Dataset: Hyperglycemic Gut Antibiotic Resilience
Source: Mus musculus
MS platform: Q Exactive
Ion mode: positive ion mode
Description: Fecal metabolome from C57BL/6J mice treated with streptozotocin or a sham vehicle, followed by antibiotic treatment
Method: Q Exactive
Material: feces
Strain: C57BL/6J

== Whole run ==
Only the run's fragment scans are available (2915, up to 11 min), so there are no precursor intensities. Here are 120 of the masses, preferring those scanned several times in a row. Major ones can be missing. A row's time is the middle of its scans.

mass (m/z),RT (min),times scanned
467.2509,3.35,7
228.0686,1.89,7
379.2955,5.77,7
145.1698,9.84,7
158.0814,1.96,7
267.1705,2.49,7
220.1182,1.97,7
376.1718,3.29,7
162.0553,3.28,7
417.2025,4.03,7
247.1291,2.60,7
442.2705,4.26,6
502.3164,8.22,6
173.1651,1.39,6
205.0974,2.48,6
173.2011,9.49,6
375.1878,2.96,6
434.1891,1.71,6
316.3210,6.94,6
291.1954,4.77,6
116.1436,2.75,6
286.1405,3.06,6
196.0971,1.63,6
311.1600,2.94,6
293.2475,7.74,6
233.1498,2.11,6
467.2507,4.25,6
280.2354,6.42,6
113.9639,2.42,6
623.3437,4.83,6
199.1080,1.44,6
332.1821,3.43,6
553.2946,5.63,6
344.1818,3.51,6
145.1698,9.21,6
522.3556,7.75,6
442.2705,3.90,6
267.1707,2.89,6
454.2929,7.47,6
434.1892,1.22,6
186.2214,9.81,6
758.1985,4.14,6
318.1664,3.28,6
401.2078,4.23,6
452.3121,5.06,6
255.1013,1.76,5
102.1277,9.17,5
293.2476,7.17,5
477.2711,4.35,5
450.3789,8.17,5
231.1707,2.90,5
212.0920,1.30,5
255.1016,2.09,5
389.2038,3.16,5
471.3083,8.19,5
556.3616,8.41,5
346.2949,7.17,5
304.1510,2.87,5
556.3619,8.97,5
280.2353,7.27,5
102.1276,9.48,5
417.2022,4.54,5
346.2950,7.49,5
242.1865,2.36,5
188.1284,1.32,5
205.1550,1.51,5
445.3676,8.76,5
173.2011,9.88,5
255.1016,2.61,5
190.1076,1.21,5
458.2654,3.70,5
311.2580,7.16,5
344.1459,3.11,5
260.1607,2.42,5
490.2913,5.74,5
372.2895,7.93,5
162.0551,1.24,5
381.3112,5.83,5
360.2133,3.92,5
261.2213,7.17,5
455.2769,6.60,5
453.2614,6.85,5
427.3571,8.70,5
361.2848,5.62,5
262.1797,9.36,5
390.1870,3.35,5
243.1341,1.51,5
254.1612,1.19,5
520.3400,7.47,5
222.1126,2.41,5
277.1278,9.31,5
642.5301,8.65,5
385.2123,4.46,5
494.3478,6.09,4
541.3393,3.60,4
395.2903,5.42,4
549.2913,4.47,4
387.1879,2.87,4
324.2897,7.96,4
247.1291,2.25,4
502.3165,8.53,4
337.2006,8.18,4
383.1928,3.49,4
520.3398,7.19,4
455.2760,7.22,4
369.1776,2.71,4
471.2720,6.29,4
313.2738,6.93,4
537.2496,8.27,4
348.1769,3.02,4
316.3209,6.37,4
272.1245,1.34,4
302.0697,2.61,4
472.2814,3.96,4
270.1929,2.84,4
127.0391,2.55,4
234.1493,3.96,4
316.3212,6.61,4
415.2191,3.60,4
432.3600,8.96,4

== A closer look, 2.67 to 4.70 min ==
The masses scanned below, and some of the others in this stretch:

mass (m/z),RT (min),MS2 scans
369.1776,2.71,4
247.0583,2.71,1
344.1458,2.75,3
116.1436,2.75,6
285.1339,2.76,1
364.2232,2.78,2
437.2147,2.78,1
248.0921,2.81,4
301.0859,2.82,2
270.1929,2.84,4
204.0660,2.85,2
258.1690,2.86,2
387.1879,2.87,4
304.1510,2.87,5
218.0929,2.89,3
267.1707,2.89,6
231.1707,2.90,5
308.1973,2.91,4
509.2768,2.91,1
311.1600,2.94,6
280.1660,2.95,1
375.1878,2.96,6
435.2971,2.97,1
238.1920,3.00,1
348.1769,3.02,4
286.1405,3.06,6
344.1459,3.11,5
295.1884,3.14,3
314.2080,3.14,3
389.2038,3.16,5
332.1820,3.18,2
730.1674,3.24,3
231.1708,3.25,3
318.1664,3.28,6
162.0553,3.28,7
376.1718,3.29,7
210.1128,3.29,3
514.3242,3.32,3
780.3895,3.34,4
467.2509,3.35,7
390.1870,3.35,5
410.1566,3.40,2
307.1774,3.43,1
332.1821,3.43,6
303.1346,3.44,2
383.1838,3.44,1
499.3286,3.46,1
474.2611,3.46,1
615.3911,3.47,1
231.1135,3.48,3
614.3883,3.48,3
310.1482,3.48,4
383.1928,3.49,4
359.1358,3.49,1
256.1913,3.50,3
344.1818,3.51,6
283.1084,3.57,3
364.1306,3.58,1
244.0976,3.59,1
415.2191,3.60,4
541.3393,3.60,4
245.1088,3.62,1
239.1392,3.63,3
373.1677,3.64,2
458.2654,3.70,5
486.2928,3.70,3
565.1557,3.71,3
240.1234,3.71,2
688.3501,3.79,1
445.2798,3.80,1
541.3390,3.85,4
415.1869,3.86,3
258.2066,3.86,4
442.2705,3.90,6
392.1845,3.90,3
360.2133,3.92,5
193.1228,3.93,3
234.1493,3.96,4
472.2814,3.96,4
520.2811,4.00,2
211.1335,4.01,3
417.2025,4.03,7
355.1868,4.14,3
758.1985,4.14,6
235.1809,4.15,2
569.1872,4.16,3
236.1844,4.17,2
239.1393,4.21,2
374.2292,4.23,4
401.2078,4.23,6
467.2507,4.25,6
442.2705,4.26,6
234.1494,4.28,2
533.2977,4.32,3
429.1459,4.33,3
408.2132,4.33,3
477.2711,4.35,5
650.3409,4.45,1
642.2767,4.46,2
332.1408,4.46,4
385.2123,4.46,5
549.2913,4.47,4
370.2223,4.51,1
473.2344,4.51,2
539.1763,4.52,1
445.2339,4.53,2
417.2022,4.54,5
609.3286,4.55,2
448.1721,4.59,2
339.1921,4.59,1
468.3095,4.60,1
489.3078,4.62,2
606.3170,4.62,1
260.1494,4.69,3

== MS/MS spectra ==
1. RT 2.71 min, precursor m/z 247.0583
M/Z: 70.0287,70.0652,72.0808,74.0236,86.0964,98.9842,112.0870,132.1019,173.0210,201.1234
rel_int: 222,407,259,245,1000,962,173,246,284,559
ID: Fragments with one fitting formula: 86.0964 C5H12N+, 74.0236 C2H4NO2+, 72.0808 C4H10N+, 70.0652 C4H8N+, 70.0287 C3H4NO+. Commonly read as 86.0964 (leucine or isoleucine immonium), 70.0652 (proline immonium), though other structures fit.

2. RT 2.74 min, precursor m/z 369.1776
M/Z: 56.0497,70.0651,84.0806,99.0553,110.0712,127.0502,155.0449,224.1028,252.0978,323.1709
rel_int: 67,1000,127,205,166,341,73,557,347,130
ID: Assigned product ions: 252.0978 C11H14N3O4+, 224.1028 C10H14N3O3+, 70.0651 C4H8N+. Ion C16H25N4O6+, likely [M+H]+ of C16H24N4O6; structure open. Estimated probability 0.89.

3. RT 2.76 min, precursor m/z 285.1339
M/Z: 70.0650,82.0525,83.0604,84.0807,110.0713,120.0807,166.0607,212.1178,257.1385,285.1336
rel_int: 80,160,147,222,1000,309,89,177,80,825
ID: Fragments: 212.1178 C13H14N3+, 120.0807 C8H10N+, 110.0713 C5H8N3+, 84.0807 C5H10N+. Tentatively CYCLO(-HIS-PHE), O=C1NC(Cc2cnc[nH]2)C(=O)NC1Cc1ccccc1 or a related isomer (C15H16N4O2, [M+H]+). Estimated probability 0.64. Likely class: Carboxylic acids and derivatives.

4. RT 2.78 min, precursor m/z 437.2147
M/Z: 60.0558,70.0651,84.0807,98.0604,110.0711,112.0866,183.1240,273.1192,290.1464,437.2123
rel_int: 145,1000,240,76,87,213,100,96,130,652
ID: Assigned ions: 84.0807 C5H10N+, 70.0651 C4H8N+. Tentatively Arg-Asp-Phe, NC(N)=NCCCC(N)C(=O)NC(CC(=O)O)C(=O)NC(Cc1ccccc1)C(=O)O or a related isomer (C19H28N6O6, [M+H]+). Estimated probability 0.52. Likely class: Polypeptides.
Possible structures for C19H28N6O6 [M+H]+ (probability): Arg-Asp-Phe, NC(N)=NCCCC(N)C(=O)NC(CC(=O)O)C(=O)NC(Cc1ccccc1)C(=O)O: 28%; not listed: 72%

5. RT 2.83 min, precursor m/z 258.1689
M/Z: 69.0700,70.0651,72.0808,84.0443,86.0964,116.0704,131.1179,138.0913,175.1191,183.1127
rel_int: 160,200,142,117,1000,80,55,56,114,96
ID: Ion formula probably C13H24NO4+. This spectrum alone may not be enough to confirm it. Estimated probability 0.67.
Possible structures for C13H23NO4 [M+H]+ (probability): 4-oxo-4-(2,2,6,6-tetramethylpiperidin-4-yl)oxybutanoic acid, CC1(C)CC(OC(=O)CCC(=O)O)CC(C)(C)N1: 26%; not listed: 74%

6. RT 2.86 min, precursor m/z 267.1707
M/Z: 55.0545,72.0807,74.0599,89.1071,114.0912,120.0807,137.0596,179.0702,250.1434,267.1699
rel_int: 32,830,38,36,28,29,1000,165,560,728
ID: Fragment formulas: 250.1434 C14H20NO3+, 179.0702 C10H11O3+, 137.0596 C8H9O2+, 72.0807 C4H10N+. Likely COc1cc(CCC(=O)NCCCCN)ccc1O (C14H22N2O3, [M+H]+). Estimated probability 0.77. Likely class: Phenols.
Possible structures for C14H22N2O3 [M+H]+ (probability): COc1cc(CCC(=O)NCCCCN)ccc1O: 77%; not listed: 23%

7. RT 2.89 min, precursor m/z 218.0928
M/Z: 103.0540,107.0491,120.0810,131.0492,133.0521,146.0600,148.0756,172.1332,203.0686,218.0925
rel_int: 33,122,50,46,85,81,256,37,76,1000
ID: Assigned ions: 148.0756 C9H10NO+, 146.0600 C9H8NO+, 120.0810 C8H10N+, 107.0491 C7H7O+. Tentatively CN1C(=N)NC(=O)C1=Cc1ccc(O)cc1 (C11H11N3O2, [M+H]+). Estimated probability 0.64. Likely class: Carboxylic acids and derivatives.
Possible structures for C11H11N3O2 [M+H]+ (probability): CN1C(=N)NC(=O)C1=Cc1ccc(O)cc1: 64%; not listed: 36%

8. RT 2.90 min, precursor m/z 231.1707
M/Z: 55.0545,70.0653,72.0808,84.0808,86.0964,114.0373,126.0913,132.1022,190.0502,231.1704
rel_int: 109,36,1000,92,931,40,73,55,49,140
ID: Characteristic ions: 86.0964 leucine/isoleucine immonium, 72.0808 valine immonium. Tentative: ValylIsoleucine (C11H22N2O3, [M+H]+), CCC(C)C(NC(=O)C(N)C(C)C)C(=O)O, or a close isomer. Class: Organic acids and derivatives > Carboxylic acids and derivatives.

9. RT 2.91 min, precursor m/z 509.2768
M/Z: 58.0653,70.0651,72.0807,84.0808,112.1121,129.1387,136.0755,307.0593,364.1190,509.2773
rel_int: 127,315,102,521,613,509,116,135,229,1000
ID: Ion formula probably C28H37N4O5+. Estimated probability 0.69.

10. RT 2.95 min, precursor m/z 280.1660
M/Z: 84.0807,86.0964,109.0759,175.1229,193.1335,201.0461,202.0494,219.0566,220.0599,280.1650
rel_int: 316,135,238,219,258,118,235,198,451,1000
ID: Fragments with one fitting formula: 109.0759 C6H9N2+, 86.0964 C5H12N+, 84.0807 C5H10N+. Commonly read as 86.0964 (leucine or isoleucine immonium), 84.0807 (lysine or pipecolate immonium), though other structures fit.

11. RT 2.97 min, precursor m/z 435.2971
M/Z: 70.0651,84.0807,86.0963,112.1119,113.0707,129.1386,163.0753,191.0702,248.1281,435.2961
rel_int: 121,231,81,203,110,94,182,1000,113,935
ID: Formula candidates: C23H39N4O4+, score 0.49. Fragments with one fitting formula: 129.1386 C7H17N2+, 113.0707 C5H9N2O+, 112.1119 C7H14N+, 84.0807 C5H10N+, 70.0651 C4H8N+. Commonly read as 84.0807 (lysine or pipecolate immonium), though other structures fit.

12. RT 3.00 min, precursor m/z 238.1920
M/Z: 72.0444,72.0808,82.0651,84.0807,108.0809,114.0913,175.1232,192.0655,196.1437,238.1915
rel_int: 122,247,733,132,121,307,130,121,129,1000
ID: Assigned product ions: 114.0913 C6H12NO+, 82.0651 C5H8N+. Ion formula probably C13H24N3O+. Estimated probability 0.54.
Possible structures for C13H23N3O [M+H]+ (probability): CC(=O)NCCCCNCCCn1cccc1 (in silico): 13%; not listed: 87%

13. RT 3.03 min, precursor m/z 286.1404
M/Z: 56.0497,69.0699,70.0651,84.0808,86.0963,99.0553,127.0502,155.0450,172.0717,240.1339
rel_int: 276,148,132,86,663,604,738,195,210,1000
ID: Fragment formulas: 240.1339 C11H18N3O3+, 172.0717 C6H10N3O3+, 127.0502 C5H7N2O2+, 99.0553 C4H7N2O+, 86.0963 C5H12N+, 56.0497 C3H6N+. Ion formula probably C12H20N3O5+. Estimated probability 0.78.

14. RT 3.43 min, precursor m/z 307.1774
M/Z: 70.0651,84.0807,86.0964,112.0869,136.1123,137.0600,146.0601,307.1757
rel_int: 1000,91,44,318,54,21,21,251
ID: Ion C15H23N4O3+, likely [M+H]+ of C15H22N4O3; structure open. This scan alone may not settle the call. Estimated probability 0.72.

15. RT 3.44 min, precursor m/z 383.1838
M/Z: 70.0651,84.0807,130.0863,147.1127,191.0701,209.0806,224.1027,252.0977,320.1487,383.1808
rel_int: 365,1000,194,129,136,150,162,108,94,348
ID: Fragment formulas: 209.0806 C11H13O4+, 130.0863 C6H12NO2+, 84.0807 C5H10N+, 70.0651 C4H8N+. Ion formula probably C18H27N2O7+. Estimated probability 0.72. Likely class: Carboxylic acids and derivatives.

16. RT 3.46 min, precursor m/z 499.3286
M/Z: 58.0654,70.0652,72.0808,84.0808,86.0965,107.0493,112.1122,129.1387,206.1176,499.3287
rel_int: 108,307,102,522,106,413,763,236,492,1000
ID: Fragment formulas: 206.1176 C12H16NO2+, 129.1387 C7H17N2+, 112.1122 C7H14N+, 107.0493 C7H7O+, 84.0808 C5H10N+, 70.0652 C4H8N+. Tentatively O=C(CCc1ccccc1O)NCCCNCCCCNCCCNC(=O)CCc1ccccc1O or a related isomer (C28H42N4O4, [M+H]+). Estimated probability 0.51. Likely class: Phenols.
Possible structures for C28H42N4O4 [M+H]+ (probability): O=C(CCc1ccccc1O)NCCCNCCCCNCCCNC(=O)CCc1ccccc1O: 17%; NCCCNCCCCN(CCCNC(=O)CCc1ccc(O)cc1)C(=O)CCc1ccc(O)cc1 (in silico): 7%; O=C(CCc1ccc(O)cc1)NCCCNCCCCNCCCNC(=O)CCc1ccc(O)cc1: 4%; not listed: 72%

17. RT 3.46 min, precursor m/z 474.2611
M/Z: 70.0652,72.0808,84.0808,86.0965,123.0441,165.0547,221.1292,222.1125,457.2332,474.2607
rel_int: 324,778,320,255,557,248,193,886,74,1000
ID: Peaks explained: 222.1125 C12H16NO3+, 123.0441 C7H7O2+, 72.0808 C4H10N+. Tentatively NCCCCN(CCCNC(=O)CCc1ccc(O)c(O)c1)C(=O)CCc1ccc(O)c(O)c1 or a related isomer (C25H35N3O6, [M+H]+). Estimated probability 0.52. Likely class: Phenols.
Possible structures for C25H35N3O6 [M+H]+ (probability): NCCCCN(CCCNC(=O)CCc1ccc(O)c(O)c1)C(=O)CCc1ccc(O)c(O)c1: 31%; Di-dihydrocaffeoyl spermidine, O=C(CCc1ccc(O)c(O)c1)NCCCCNCCCNC(=O)CCc1ccc(O)c(O)c1: 14%; NCCCN(CCCCNC(=O)CCc1ccc(O)c(O)c1)C(=O)CCc1ccc(O)c(O)c1: 7%; NCCCNCCCCN(C(=O)CCc1ccc(O)c(O)c1)C(=O)CCc1ccc(O)c(O)c1: 6%; not listed: 42%

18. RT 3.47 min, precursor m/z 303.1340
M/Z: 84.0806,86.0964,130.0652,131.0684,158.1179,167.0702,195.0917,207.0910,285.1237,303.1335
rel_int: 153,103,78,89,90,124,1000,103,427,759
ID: Peaks explained: 285.1237 C16H17N2O3+, 195.0917 C13H11N2+. Tentatively Aspergillspin B, OCC(O)C(O)CC(O)c1nccc2c1[nH]c1ccccc12 (C16H18N2O4, [M+H]+). Estimated probability 0.65.
Possible structures for C16H18N2O4 [M+H]+ (probability): Aspergillspin B, OCC(O)C(O)CC(O)c1nccc2c1[nH]c1ccccc12: 65%; not listed: 35%

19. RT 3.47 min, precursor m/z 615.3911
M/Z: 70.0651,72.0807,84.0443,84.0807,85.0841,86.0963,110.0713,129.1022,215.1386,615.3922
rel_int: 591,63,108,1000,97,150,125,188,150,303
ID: Ion C28H52N7O8+, likely [M+H]+ of C28H51N7O8; structure open. What was isolated is the M+1 isotope of that ion. Estimated probability 0.87.

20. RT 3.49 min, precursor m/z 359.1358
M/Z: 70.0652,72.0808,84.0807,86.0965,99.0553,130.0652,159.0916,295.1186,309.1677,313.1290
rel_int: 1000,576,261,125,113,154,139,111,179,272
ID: Assigned product ions: 313.1290 C16H17N4O3+, 84.0807 C5H10N+, 72.0808 C4H10N+, 70.0652 C4H8N+. Ion C17H19N4O5+, likely [M+H]+ of C17H18N4O5; structure open. Estimated probability 0.89. Likely class: Carboxylic acids and derivatives.
Possible structures for C17H18N4O5 [M+H]+ (probability): CN1CC(=O)N(CC(=O)NC(Cc2c[nH]c3ccccc23)C(=O)O)C1=O (in silico): 9%; CC1NC(=O)N(CC(=O)NC(Cc2c[nH]c3ccccc23)C(=O)O)C1=O (in silico): 3%; not listed: 88%

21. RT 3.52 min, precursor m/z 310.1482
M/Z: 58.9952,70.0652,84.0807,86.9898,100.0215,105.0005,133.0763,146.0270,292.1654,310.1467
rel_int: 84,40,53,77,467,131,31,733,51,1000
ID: Formula candidates: C16H24NO3S+, score 0.78. Top candidate: [M+H]+ of C16H23NO3S. Under C16H24NO3S+: fragment formulas: 146.0270 C5H8NO2S+, 105.0005 C3H5O2S+, 100.0215 C4H6NS+, 86.9898 C3H3OS+, 84.0807 C5H10N+, 58.9952 C2H3S+.

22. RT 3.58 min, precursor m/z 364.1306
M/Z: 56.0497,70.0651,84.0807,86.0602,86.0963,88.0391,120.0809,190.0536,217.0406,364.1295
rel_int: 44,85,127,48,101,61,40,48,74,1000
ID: Formula candidates: C15H23N3NaO4S+, score 0.20; C17H19FN3O5+, score 0.11. Fragments with one fitting formula: 88.0391 C3H6NO2+, 86.0963 C5H12N+, 86.0602 C4H8NO+, 84.0807 C5H10N+, 70.0651 C4H8N+. Commonly read as 86.0963 (leucine or isoleucine immonium), 84.0807 (lysine or pipecolate immonium), 70.0651 (proline immonium), though other structures fit.

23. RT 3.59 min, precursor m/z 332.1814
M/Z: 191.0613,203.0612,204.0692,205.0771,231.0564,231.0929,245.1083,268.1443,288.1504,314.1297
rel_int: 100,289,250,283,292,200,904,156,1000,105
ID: Ion formula C14H26N3O6+; adduct and structure open. This scan alone may not settle the call. Some main peaks are unassigned, so the spectrum may be mixed.

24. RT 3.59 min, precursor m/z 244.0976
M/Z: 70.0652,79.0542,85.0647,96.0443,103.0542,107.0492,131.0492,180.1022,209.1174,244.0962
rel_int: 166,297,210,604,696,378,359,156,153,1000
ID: Assigned ions: 131.0492 C9H7O+, 107.0492 C7H7O+, 103.0542 C8H7+, 96.0443 C5H6NO+. Ion formula probably C14H14NO3+. Estimated probability 0.51.
Possible structures for C14H14NO3 [M]+ (probability): 2-(3-hydroxypyridin-1-ium-1-yl)-3-phenylpropanoate, O=C(O)C(Cc1ccccc1)[n+]1cccc(O)c1: 38%; not listed: 62%

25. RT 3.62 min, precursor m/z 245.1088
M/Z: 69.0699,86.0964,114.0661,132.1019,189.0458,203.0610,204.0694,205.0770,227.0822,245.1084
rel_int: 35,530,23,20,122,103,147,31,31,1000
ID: Losses from the precursor: C3H6 to 203.0610, C4H8 to 189.0458. Fragments with one fitting formula: 86.0964 C5H12N+. Commonly read as 86.0964 (leucine or isoleucine immonium), though other structures fit.

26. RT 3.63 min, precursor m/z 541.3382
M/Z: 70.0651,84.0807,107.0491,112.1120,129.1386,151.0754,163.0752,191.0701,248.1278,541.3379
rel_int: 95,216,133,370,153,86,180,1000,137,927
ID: Assigned ions: 191.0701 C11H11O3+, 112.1120 C7H14N+, 84.0807 C5H10N+. Ion C30H45N4O5+, likely [M+H]+ of C30H44N4O5; structure open. Estimated probability 0.89.

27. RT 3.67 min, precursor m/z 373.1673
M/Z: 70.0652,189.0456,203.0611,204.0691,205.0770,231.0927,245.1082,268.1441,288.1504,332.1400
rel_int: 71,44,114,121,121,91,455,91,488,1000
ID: Assigned ions: 332.1400 C17H19FN3O3+, 205.0770 C11H10FN2O+. Ion formula probably C19H22FN4O3+. Estimated probability 0.73.

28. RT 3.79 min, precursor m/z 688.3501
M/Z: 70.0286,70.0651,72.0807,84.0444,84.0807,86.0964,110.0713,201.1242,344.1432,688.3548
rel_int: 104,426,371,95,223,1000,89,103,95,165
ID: Fragments with one fitting formula: 86.0964 C5H12N+, 84.0807 C5H10N+, 72.0807 C4H10N+, 70.0651 C4H8N+, 70.0286 C3H4NO+. Commonly read as 86.0964 (leucine or isoleucine immonium), 84.0807 (lysine or pipecolate immonium), 70.0651 (proline immonium), though other structures fit.

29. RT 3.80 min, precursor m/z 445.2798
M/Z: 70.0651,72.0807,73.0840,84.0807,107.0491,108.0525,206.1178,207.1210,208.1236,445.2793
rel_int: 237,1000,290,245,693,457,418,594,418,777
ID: Formula candidates: C24H37N4O4+, score 0.14. Fragments with one fitting formula: 107.0491 C7H7O+, 84.0807 C5H10N+, 72.0807 C4H10N+, 70.0651 C4H8N+. Commonly read as 84.0807 (lysine or pipecolate immonium), 70.0651 (proline immonium), though other structures fit.

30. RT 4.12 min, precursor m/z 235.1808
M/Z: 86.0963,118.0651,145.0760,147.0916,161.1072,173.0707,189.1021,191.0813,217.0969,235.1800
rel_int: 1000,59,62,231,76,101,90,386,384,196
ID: Assigned ions: 161.1072 C10H13N2+, 147.0916 C9H11N2+, 118.0651 C8H8N+, 86.0963 C5H12N+. Ion C14H23N2O+, likely [M+H]+ of C14H22N2O; structure open. Estimated probability 0.97. Likely class: Benzene and substituted derivatives.

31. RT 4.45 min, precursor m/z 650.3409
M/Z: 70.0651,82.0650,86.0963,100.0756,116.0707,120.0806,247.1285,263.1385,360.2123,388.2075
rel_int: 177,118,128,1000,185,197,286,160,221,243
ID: Assigned product ions: 388.2075 C17H30N3O7+, 247.1285 C10H19N2O5+, 100.0756 C5H10NO+. Ion C31H48N5O10+, likely [M+H]+ of C31H47N5O10; structure open. Estimated probability 0.75.

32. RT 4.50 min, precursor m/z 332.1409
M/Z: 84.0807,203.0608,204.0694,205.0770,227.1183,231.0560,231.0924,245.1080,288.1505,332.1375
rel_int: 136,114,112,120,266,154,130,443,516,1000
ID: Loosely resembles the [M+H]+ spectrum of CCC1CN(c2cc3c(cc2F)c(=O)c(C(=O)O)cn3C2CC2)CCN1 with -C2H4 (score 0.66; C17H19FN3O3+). Losses from the precursor: CO2 to 288.1505. Fragments with one fitting formula: 84.0807 C5H10N+. Commonly read as 84.0807 (lysine or pipecolate immonium), though other structures fit.

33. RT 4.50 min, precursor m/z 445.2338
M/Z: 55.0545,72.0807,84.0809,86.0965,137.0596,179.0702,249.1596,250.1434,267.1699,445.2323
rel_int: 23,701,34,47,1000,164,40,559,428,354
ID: Tentatively JBIR-94, COc1cc(CCC(=O)NCCCCNC(=O)CCc2ccc(O)c(OC)c2)ccc1O (C24H32N2O6, [M+H]+). Estimated probability 0.69.
Possible structures for C24H32N2O6 [M+H]+ (probability): JBIR-94, COc1cc(CCC(=O)NCCCCNC(=O)CCc2ccc(O)c(OC)c2)ccc1O: 69%; not listed: 31%

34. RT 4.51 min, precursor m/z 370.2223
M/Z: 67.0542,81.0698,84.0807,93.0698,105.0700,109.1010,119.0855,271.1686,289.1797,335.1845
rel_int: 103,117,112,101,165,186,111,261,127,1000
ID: Assigned ions: 335.1845 C19H27O5+, 271.1686 C18H23O2+, 109.1010 C8H13+, 105.0700 C8H9+. Ion C19H32NO6+, likely [M+NH4]+ of C19H28O6; structure open. Estimated probability 0.72.

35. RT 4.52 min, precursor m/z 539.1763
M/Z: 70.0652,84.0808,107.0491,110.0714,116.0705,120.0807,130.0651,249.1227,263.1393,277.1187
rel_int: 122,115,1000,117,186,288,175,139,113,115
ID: Fragments with one fitting formula: 130.0651 C9H8N+, 120.0807 C8H10N+, 116.0705 C5H10NO2+, 107.0491 C7H7O+, 70.0652 C4H8N+. Commonly read as 130.0651 (indole methylene), 120.0807 (phenylalanine immonium), though other structures fit.

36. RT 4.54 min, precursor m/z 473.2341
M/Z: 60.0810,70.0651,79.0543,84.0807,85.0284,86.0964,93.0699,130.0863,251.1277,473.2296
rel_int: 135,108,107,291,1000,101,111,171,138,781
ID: Ion formula probably C22H37N2O7S+. This scan alone may not settle the call. Estimated probability 0.69.

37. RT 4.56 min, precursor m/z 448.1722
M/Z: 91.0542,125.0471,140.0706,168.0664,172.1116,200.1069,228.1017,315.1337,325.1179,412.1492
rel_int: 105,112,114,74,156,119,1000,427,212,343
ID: Formula candidates: C21H26N3O8+, score 0.79. Top candidate: [M+H]+ of C21H25N3O8. Under C21H26N3O8+: assigned ions: 412.1492 C21H22N3O6+, 325.1179 C18H17N2O4+, 315.1337 C17H19N2O4+, 228.1017 C14H14NO2+, 200.1069 C13H14NO+, 172.1116 C12H14N+.

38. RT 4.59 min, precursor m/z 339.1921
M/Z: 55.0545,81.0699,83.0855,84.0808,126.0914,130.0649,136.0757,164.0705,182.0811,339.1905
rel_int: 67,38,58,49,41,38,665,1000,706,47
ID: Ion formula probably C17H27N2O5+. This ion alone may not settle the call. Estimated probability 0.53.

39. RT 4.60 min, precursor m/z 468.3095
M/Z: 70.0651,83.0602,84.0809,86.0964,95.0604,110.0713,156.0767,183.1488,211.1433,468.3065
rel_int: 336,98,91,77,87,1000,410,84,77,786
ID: Ion formula probably C24H42N3O6+. Estimated probability 0.76. Likely class: Carboxylic acids and derivatives.

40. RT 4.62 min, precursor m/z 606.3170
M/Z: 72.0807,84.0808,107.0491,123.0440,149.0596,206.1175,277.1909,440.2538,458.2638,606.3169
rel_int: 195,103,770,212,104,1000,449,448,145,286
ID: Fragment formulas: 440.2538 C25H34N3O4+, 277.1909 C16H25N2O2+, 206.1175 C12H16NO2+, 107.0491 C7H7O+. Ion formula probably C34H44N3O7+. Estimated probability 0.62.
Possible structures for C34H43N3O7 [M+H]+ (probability): O=C(CCc1ccc(O)cc1)NCCCCN(CCCNC(=O)CCc1ccc(O)cc1)C(=O)CCc1ccc(O)c(O)c1 (in silico): 6%; O=C(CCc1ccc(O)c(O)c1)NCCCCN(CCCNC(=O)CCc1ccc(O)cc1)C(=O)CCc1ccc(O)cc1 (in silico): 4%; not listed: 90%

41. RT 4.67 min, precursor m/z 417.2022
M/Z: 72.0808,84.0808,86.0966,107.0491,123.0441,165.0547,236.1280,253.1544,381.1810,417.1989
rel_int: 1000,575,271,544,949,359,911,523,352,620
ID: Formula candidates: C22H29N2O6+, score 0.83. Top candidate: [M+H]+ of C22H28N2O6. Under C22H29N2O6+: assigned ions: 123.0441 C7H7O2+, 72.0808 C4H10N+. Losses from the precursor: 2 H2O to 381.1810.

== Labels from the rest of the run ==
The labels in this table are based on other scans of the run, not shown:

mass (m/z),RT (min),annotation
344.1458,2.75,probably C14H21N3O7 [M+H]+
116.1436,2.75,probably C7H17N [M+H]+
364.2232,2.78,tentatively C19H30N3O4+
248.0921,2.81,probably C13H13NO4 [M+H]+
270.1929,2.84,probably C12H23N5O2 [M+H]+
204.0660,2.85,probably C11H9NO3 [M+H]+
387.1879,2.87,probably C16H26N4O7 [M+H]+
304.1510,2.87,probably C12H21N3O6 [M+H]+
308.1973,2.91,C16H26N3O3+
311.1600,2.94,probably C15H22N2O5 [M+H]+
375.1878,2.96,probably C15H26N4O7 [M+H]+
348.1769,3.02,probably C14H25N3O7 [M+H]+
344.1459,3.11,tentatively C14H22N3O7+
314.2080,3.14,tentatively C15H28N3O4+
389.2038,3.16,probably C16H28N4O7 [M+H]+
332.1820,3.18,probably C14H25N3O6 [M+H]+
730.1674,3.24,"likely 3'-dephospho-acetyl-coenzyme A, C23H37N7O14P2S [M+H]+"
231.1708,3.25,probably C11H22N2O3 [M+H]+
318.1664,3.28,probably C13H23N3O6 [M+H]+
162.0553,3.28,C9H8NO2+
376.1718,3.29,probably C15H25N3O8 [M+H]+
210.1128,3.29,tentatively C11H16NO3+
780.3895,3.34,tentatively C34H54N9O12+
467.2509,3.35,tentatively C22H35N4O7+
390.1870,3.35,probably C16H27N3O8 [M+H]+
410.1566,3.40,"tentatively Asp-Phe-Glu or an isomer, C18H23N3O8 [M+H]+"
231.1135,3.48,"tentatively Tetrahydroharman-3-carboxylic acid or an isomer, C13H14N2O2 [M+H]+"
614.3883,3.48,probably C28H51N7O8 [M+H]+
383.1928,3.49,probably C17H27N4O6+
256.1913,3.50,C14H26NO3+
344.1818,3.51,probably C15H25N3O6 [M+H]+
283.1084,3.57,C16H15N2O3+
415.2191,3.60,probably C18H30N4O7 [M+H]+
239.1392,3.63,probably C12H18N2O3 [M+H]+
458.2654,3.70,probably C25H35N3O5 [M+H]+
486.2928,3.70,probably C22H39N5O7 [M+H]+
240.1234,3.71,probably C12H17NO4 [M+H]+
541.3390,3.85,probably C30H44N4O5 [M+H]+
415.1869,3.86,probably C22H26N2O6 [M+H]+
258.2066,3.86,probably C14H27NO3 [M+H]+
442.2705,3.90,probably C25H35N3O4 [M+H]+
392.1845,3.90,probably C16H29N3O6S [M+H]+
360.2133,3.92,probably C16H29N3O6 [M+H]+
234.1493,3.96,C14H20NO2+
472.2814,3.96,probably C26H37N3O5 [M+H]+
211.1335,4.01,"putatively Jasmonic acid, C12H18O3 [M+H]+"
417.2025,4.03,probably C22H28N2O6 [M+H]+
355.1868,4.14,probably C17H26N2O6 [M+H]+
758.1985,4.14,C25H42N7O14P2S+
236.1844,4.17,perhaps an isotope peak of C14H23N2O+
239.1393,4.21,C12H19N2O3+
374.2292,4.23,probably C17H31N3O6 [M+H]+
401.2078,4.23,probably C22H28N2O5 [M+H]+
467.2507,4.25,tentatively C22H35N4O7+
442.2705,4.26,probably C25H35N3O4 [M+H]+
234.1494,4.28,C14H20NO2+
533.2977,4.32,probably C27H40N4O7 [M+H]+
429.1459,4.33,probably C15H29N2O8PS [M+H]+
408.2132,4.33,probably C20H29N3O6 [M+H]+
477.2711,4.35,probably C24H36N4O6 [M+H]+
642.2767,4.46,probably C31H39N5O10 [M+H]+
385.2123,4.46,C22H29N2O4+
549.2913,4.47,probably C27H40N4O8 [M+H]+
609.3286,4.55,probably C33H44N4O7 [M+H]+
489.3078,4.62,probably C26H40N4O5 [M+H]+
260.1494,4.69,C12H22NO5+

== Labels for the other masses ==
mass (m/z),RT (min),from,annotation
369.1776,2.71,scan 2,probably C16H24N4O6 [M+H]+
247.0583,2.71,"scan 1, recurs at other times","unassigned (perhaps background, or a peak's tail)"
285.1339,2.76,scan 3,"tentatively CYCLO(-HIS-PHE) or an isomer, C15H16N4O2 [M+H]+"
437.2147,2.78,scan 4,"tentatively Arg-Asp-Phe or an isomer, C19H28N6O6 [M+H]+"
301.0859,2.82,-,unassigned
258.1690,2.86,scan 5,tentatively C13H24NO4+
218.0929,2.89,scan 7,"tentatively CN1C(=N)NC(=O)C1=Cc1ccc(O)cc1, C11H11N3O2 [M+H]+"
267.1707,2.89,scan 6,"likely COc1cc(CCC(=O)NCCCCN)ccc1O, C14H22N2O3 [M+H]+"
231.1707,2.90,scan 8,"tentatively ValylIsoleucine or an isomer, C11H22N2O3 [M+H]+"
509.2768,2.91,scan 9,tentatively C28H37N4O5+
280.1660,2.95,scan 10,unassigned
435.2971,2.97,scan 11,unassigned
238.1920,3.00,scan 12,tentatively C13H24N3O+
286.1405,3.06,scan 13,tentatively C12H20N3O5+
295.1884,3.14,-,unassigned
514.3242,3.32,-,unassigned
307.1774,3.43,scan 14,probably C15H22N4O3 [M+H]+
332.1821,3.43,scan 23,probably C14H26N3O6+ (the spectrum may be mixed)
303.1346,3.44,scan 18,"tentatively Aspergillspin B, C16H18N2O4 [M+H]+"
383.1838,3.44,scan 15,tentatively C18H27N2O7+
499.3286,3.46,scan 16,"tentatively O=C(CCc1ccccc1O)NCCCNCCCCNCCCNC(=O)CCc1ccccc1O or an isomer, C28H42N4O4 [M+H]+"
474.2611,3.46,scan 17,"tentatively NCCCCN(CCCNC(=O)CCc1ccc(O)c(O)c1)C(=O)CCc1ccc(O)c(O)c1 or an isomer, C25H35N3O6 [M+H]+"
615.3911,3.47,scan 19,perhaps an isotope peak of C28H52N7O8+
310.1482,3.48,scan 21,unassigned
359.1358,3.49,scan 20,probably C17H18N4O5 [M+H]+
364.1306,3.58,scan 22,unassigned
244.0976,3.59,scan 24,tentatively C14H14NO3+
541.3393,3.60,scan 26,probably C30H44N4O5 [M+H]+
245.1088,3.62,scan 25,unassigned
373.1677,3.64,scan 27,tentatively C19H22FN4O3+
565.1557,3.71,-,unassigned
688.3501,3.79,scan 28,unassigned
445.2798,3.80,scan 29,unassigned
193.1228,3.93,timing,probably [M+H-H2O]+ of the molecule that gives 211.1335 (putatively Jasmonic acid)
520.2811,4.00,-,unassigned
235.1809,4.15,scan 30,probably C14H22N2O [M+H]+
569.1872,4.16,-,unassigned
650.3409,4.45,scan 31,probably C31H47N5O10 [M+H]+
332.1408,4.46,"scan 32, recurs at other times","unassigned (perhaps background, or a peak's tail)"
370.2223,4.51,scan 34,probably C19H28O6 [M+NH4]+
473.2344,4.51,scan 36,tentatively C22H37N2O7S+
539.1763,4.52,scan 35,unassigned
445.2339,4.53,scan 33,"tentatively JBIR-94, C24H32N2O6 [M+H]+"
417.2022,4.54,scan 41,unassigned
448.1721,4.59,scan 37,unassigned
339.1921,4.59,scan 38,tentatively C17H27N2O5+
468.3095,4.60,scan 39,tentatively C24H42N3O6+
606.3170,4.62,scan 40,tentatively C34H44N3O7+

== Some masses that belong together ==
- At 4.01 min, 2 masses probably come from one molecule, putatively Jasmonic acid (C12H18O3): 211.1335 [M+H]+ and 193.1228 [M+H-H2O]+.